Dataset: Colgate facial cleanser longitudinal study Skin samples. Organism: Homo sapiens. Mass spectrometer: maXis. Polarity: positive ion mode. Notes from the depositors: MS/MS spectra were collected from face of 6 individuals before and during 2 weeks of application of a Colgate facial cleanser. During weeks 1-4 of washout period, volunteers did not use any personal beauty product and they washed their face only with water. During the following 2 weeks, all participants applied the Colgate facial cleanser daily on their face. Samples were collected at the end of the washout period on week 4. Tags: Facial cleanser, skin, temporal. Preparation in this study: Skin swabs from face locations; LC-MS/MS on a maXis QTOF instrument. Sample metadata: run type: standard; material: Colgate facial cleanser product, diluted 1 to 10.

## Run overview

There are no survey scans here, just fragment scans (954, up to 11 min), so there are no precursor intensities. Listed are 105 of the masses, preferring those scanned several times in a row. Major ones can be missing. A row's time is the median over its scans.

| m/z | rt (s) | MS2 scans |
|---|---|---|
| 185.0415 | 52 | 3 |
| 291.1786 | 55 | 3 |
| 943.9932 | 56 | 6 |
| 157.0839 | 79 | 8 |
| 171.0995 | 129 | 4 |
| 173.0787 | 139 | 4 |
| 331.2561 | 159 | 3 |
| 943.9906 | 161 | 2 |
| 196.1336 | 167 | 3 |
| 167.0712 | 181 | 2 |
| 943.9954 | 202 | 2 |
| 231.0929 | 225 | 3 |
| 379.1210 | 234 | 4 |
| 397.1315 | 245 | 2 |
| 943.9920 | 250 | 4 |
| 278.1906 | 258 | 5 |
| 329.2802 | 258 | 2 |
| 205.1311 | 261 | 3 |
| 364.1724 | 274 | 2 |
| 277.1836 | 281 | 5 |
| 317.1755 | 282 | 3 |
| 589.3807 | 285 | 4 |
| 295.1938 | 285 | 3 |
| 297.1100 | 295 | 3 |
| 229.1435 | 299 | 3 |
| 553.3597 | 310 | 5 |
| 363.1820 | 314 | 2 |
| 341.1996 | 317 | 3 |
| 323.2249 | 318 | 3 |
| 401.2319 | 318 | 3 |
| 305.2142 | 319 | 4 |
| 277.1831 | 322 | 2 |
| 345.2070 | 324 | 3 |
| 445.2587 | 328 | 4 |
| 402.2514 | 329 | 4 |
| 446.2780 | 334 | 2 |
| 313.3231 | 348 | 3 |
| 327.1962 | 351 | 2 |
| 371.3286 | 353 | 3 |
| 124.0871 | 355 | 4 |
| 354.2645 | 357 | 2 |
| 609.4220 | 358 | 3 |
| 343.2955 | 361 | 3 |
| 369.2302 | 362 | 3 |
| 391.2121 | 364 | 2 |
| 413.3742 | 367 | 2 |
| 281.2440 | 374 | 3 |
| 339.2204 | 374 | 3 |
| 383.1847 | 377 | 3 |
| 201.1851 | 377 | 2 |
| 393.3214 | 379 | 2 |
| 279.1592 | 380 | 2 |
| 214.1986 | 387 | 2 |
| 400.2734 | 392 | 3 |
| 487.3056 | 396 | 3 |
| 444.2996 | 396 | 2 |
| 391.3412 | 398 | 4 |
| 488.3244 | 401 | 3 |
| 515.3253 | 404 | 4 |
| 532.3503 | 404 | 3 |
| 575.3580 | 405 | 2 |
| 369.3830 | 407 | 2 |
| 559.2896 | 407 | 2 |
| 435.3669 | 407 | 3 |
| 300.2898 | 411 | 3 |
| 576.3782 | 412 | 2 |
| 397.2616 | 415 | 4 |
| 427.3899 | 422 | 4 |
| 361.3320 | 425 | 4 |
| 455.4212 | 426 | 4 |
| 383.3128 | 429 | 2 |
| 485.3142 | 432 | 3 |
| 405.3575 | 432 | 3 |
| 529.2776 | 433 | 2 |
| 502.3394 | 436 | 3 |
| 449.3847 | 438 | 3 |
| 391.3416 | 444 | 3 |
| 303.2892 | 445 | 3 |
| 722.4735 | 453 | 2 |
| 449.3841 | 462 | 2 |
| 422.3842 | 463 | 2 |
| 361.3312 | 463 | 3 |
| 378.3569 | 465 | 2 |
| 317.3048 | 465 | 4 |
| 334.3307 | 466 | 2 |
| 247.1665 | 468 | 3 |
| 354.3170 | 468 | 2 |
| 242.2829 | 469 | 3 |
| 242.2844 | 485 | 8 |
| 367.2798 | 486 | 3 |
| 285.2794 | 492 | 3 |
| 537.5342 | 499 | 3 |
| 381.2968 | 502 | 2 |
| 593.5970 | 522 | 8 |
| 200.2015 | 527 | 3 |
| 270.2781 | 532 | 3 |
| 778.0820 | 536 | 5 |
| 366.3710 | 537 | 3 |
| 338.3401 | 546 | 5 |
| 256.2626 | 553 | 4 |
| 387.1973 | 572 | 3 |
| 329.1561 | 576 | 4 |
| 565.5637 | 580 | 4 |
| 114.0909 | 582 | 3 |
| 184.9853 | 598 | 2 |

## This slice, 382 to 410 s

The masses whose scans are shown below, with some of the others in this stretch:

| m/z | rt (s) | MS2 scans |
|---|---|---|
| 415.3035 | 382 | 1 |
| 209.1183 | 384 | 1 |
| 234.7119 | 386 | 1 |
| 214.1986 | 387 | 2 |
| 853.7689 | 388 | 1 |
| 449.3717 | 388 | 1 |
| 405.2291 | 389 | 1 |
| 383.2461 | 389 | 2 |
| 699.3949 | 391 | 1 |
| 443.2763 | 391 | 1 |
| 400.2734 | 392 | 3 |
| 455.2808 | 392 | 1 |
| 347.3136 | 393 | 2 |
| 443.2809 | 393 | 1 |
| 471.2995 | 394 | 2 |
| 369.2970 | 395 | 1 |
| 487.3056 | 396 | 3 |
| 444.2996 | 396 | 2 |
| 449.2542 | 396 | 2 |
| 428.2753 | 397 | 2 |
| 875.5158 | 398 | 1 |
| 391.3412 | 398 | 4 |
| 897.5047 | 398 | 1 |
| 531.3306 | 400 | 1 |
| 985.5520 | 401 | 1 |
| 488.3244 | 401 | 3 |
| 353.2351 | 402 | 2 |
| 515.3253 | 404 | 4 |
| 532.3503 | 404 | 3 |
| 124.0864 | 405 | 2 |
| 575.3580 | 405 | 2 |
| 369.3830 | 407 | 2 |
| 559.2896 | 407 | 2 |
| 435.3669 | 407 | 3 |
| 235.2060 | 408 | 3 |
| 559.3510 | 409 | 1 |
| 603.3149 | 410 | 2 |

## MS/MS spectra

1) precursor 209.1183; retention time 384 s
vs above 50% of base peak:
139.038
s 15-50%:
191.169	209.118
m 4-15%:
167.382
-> Tentative composition C12H17O3+. Possibly formed in the source.
Peak assignments:
- m/z 139.038 C7H7O3+ (loss of C5H10)
- m/z 209.118 precursor

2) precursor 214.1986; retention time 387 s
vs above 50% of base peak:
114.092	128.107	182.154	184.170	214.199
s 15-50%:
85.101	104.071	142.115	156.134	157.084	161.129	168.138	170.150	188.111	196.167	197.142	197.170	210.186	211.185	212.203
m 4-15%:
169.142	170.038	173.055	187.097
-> No formula scored well. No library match.

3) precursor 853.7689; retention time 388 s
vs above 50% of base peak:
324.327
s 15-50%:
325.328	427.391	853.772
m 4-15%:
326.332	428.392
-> Tentative composition C50H101N4O6+.
Peak assignments:
- m/z 324.327 C21H42NO+
- m/z 853.772 precursor

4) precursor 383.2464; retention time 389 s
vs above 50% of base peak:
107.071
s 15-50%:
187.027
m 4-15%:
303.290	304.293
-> Likely 2-(2-tetradecoxyethoxy)ethyl hydrogen sulfate, CCCCCCCCCCCCCCOCCOCCOS(=O)(=O)O or a close isomer (C18H38O6S, [M+H]+).
Peak assignments:
- m/z 107.071 C4H11O3+
- m/z 187.027 C4H11O6S+
- m/z 303.290 C18H39O3+ (loss of SO3)

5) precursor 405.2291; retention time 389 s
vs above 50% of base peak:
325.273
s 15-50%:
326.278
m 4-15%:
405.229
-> Comes out with scan 4, and together they fit one molecule, C18H38O6S, as [M+H]+ there and [M+Na]+ here. That would make the ion C18H38NaO6S+.
Peak assignments:
- m/z 325.273 C18H38NaO3+ (loss of SO3)
- m/z 405.229 precursor
Structure candidates for C18H38O6S [M+Na]+, most likely first:
- 2-(2-tetradecoxyethoxy)ethyl hydrogen sulfate, CCCCCCCCCCCCCCOCCOCCOS(=O)(=O)O: 43%
- other: 57%

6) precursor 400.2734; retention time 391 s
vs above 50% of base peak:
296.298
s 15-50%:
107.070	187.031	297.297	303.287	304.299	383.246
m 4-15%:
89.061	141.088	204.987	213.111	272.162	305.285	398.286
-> Elutes with scan 4, and together they fit one molecule, C18H38O6S, as [M+H]+ there and [M+NH4]+ here. The ion is then C18H42NO6S+.

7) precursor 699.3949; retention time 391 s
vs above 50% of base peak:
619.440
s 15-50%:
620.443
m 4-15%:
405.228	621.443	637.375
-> C31H64NaO13S+; most likely C31H64O13S as [M+Na]+. No structure assigned.
Peak assignments:
- m/z 405.228 C18H38NaO6S+
- m/z 619.440 C31H64NaO10+ (loss of SO3)
- m/z 637.375 C29H58NaO13+ (loss of C2H6S)
Structure candidates for C31H64O13S [M+Na]+, most likely first:
- CCCCCCCCCCCCCOCCOCCOCCOCCOCCOCCOCCOCCOCCOS(=O)(=O)O: 49%
- other: 51%

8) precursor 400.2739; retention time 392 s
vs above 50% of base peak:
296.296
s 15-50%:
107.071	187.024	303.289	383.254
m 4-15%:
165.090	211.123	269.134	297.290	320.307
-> Elutes with scan 4, and together they fit one molecule, C18H38O6S, as [M+H]+ there and [M+NH4]+ here. That would make the ion C18H42NO6S+.

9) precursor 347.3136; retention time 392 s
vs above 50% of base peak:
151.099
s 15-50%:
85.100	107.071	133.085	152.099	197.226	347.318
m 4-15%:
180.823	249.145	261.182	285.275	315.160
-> Ion formula C20H43O4+; adduct and structure open. A better scan would help confirm this. Some main peaks are unassigned, so the spectrum may be mixed.

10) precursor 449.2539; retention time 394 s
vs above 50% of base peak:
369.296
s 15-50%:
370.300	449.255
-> Likely 2-[2-(2-tetradecoxyethoxy)ethoxy]ethyl hydrogen sulfate, CCCCCCCCCCCCCCOCCOCCOCCOS(=O)(=O)O or a close isomer (C20H42O7S, [M+Na]+). Likely class: Organic sulfuric acids and derivatives.
Peak assignments:
- m/z 369.296 C20H42NaO4+ (loss of SO3)
- m/z 449.255 precursor

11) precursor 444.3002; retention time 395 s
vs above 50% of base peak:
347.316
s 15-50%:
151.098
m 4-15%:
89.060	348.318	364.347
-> Comes out with scan 10, and the two masses fit one molecule, C20H42O7S, as [M+Na]+ there and [M+NH4]+ here. The ion is then C20H46NO7S+.
Peak assignments:
- m/z 89.060 C4H9O2+
- m/z 347.316 C20H43O4+ (loss of H3NO3S)
Structure candidates for C20H42O7S [M+NH4]+, most likely first:
- 2-[2-(2-tetradecoxyethoxy)ethoxy]ethyl hydrogen sulfate, CCCCCCCCCCCCCCOCCOCCOCCOS(=O)(=O)O: 50%
- other: 50%

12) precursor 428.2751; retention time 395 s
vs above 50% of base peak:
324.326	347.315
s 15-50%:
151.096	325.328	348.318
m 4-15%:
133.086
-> Tentatively 2-[2-(2-tetradecoxyethoxy)ethoxy]ethyl hydrogen sulfate, CCCCCCCCCCCCCCOCCOCCOCCOS(=O)(=O)O or a related isomer (C20H42O7S, [M+H]+). Likely class: Organic sulfuric acids and derivatives. The selected precursor is its M+1 isotope peak.

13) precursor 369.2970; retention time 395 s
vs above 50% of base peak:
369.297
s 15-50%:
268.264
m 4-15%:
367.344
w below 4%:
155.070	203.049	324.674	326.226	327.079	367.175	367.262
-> Tentative composition C20H42NaO4+. Another ion of the same compound would help confirm this.

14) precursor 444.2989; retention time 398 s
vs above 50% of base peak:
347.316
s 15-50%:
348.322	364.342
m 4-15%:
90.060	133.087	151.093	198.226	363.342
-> Comes out with scan 10, and the two masses fit one molecule, C20H42O7S, as [M+Na]+ there and [M+NH4]+ here. The ion is then C20H46NO7S+.
Peak assignments:
- m/z 347.316 C20H43O4+ (loss of H3NO3S)

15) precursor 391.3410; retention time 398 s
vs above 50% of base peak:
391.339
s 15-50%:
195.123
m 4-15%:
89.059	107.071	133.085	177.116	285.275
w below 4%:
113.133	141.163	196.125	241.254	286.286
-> C22H47O5+; most likely C22H46O5 as [M+H]+. No structure assigned.
Peak assignments:
- m/z 107.071 C4H11O3+
- m/z 113.133 C8H17+
- m/z 141.163 C10H21+
- m/z 195.123 C8H19O5+
- m/z 391.339 precursor
Structure candidates for C22H46O5 [M+H]+, most likely first:
- 2-[2-[2-(2-tetradecoxyethoxy)ethoxy]ethoxy]ethanol, CCCCCCCCCCCCCCOCCOCCOCCOCCO: 48%
- other: 52%

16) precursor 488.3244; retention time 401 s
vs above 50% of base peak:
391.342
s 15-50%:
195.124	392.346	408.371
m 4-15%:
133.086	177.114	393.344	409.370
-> Ion formula C22H50NO8S+; adduct and structure open.
Peak assignments:
- m/z 133.086 C6H13O3+
- m/z 391.342 C22H47O5+ (loss of H3NO3S)

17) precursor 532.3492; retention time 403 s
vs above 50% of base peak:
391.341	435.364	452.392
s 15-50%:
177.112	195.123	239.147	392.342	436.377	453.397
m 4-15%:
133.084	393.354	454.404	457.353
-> Tentative composition C24H54NO9S+.
Peak assignments:
- m/z 177.112 C8H17O4+
- m/z 195.123 C8H19O5+
- m/z 391.341 C22H47O5+
- m/z 435.364 C24H51O6+ (loss of H3NO3S)

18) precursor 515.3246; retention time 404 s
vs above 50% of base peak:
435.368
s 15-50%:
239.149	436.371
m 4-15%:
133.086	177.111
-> Tentatively CCCCCCCCCCCCCCOCCOCCOCCOCCOCCOS(=O)(=O)O or a related isomer (C24H50O9S, [M+H]+).
Peak assignments:
- m/z 133.086 C6H13O3+
- m/z 177.111 C8H17O4+
- m/z 239.149 C10H23O6+
- m/z 435.368 C24H51O6+ (loss of SO3)

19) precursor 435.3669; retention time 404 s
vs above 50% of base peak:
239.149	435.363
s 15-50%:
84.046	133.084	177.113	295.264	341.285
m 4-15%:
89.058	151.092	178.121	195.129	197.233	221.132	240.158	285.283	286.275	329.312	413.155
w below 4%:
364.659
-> C24H51O6+; most likely C24H50O6 as [M+H]+. No structure assigned.

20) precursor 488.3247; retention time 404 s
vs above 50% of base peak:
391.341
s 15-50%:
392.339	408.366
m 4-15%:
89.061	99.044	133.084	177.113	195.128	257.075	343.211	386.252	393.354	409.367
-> Ion formula C22H50NO8S+; adduct and structure open.
Peak assignments:
- m/z 89.061 C4H9O2+
- m/z 99.044 C5H7O2+
- m/z 177.113 C8H17O4+
- m/z 391.341 C22H47O5+ (loss of H3NO3S)
- m/z 392.339 C21H46NO5+ (loss of CH4O3S)

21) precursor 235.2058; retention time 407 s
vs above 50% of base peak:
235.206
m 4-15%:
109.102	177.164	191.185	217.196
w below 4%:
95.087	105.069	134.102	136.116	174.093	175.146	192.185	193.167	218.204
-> Ion formula C16H27O+; adduct and structure open.
Peak assignments:
- m/z 105.069 C8H9+
- m/z 109.102 C8H13+
- m/z 177.164 C13H21+ (loss of C3H6O)
- m/z 217.196 C16H25+ (loss of H2O)
- m/z 235.206 precursor

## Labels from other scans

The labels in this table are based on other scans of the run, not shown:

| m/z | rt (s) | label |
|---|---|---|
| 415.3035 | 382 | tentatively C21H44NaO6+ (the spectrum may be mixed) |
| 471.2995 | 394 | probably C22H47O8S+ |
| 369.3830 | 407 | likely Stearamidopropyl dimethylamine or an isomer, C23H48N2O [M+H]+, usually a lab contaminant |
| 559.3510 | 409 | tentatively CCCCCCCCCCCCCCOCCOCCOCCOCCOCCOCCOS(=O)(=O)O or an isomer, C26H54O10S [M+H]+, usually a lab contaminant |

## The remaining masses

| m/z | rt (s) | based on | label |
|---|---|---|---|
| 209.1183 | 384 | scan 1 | tentatively C12H17O3+ |
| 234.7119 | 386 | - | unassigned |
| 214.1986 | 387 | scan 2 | unassigned |
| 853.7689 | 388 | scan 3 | tentatively C50H101N4O6+ |
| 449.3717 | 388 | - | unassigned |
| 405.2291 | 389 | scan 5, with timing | probably [M+Na]+ of the molecule that gives 383.2461 (C18H38O6S), usually a lab contaminant |
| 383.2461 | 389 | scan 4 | likely 2-(2-tetradecoxyethoxy)ethyl hydrogen sulfate or an isomer, C18H38O6S [M+H]+, usually a lab contaminant |
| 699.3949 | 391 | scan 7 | probably C31H64O13S [M+Na]+ |
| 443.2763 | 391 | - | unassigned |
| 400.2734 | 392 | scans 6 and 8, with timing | probably [M+NH4]+ of the molecule that gives 383.2461 (C18H38O6S), usually a lab contaminant |
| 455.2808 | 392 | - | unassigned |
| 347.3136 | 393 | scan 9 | probably C20H43O4+ (the spectrum may be mixed) |
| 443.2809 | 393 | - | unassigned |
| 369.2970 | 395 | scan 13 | tentatively C20H42NaO4+ |
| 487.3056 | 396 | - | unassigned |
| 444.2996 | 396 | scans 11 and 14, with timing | probably [M+NH4]+ of the molecule that gives 449.2542 (C20H42O7S), usually a lab contaminant |
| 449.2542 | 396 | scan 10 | likely 2-[2-(2-tetradecoxyethoxy)ethoxy]ethyl hydrogen sulfate or an isomer, C20H42O7S [M+Na]+, usually a lab contaminant |
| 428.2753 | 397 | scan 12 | perhaps an isotope peak of C20H43O7S+ |
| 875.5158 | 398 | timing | probably [2M+Na]+ of the molecule that gives 449.2542 (C20H42O7S), usually a lab contaminant |
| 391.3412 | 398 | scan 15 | probably C22H46O5 [M+H]+ |
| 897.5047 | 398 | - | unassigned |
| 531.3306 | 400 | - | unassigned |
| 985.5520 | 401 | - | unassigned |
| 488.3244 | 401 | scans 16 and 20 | C22H50NO8S+, in a PEG-type series, so probably a contaminant |
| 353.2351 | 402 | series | probably a PEG-type polymer or detergent, one of a series 44.026 Da apart in neutral mass |
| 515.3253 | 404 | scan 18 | tentatively CCCCCCCCCCCCCCOCCOCCOCCOCCOCCOS(=O)(=O)O or an isomer, C24H50O9S [M+H]+, usually a lab contaminant |
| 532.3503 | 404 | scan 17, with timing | probably [M+NH4]+ of the molecule that gives 515.3253 (tentatively CCCCCCCCCCCCCCOCCOCCOCCOCCOCCOS(=O)(=O)O or an isomer), usually a lab contaminant |
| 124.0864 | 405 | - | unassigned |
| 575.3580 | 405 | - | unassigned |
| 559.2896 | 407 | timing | probably [M+2Na-H]+ of the molecule that gives 515.3253 (tentatively CCCCCCCCCCCCCCOCCOCCOCCOCCOCCOS(=O)(=O)O or an isomer), usually a lab contaminant |
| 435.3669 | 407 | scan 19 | probably C24H50O6 [M+H]+ |
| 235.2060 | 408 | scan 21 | C16H27O+ |
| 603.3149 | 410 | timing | probably [M+2Na-H]+ of the molecule that gives 559.3510 (tentatively CCCCCCCCCCCCCCOCCOCCOCCOCCOCCOCCOS(=O)(=O)O or an isomer), usually a lab contaminant |

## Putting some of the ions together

- At 389 s, 3 masses probably come from one molecule, likely 2-(2-tetradecoxyethoxy)ethyl hydrogen sulfate or an isomer (C18H38O6S), usually a lab contaminant: 383.2461 [M+H]+, 405.2291 [M+Na]+ and 400.2734 [M+NH4]+.
- At 396 s, 3 masses probably come from one molecule, likely 2-[2-(2-tetradecoxyethoxy)ethoxy]ethyl hydrogen sulfate or an isomer (C20H42O7S), usually a lab contaminant: 449.2542 [M+Na]+, 444.2996 [M+NH4]+ and 875.5158 [2M+Na]+.
- At 404 s, 3 masses probably come from one molecule, tentatively CCCCCCCCCCCCCCOCCOCCOCCOCCOCCOS(=O)(=O)O or an isomer (C24H50O9S), usually a lab contaminant: 515.3253 [M+H]+, 532.3503 [M+NH4]+ and 559.2896 [M+2Na-H]+.
- At 409 s, 2 masses probably come from one molecule, tentatively CCCCCCCCCCCCCCOCCOCCOCCOCCOCCOCCOS(=O)(=O)O or an isomer (C26H54O10S), usually a lab contaminant: 559.3510 [M+H]+ and 603.3149 [M+2Na-H]+.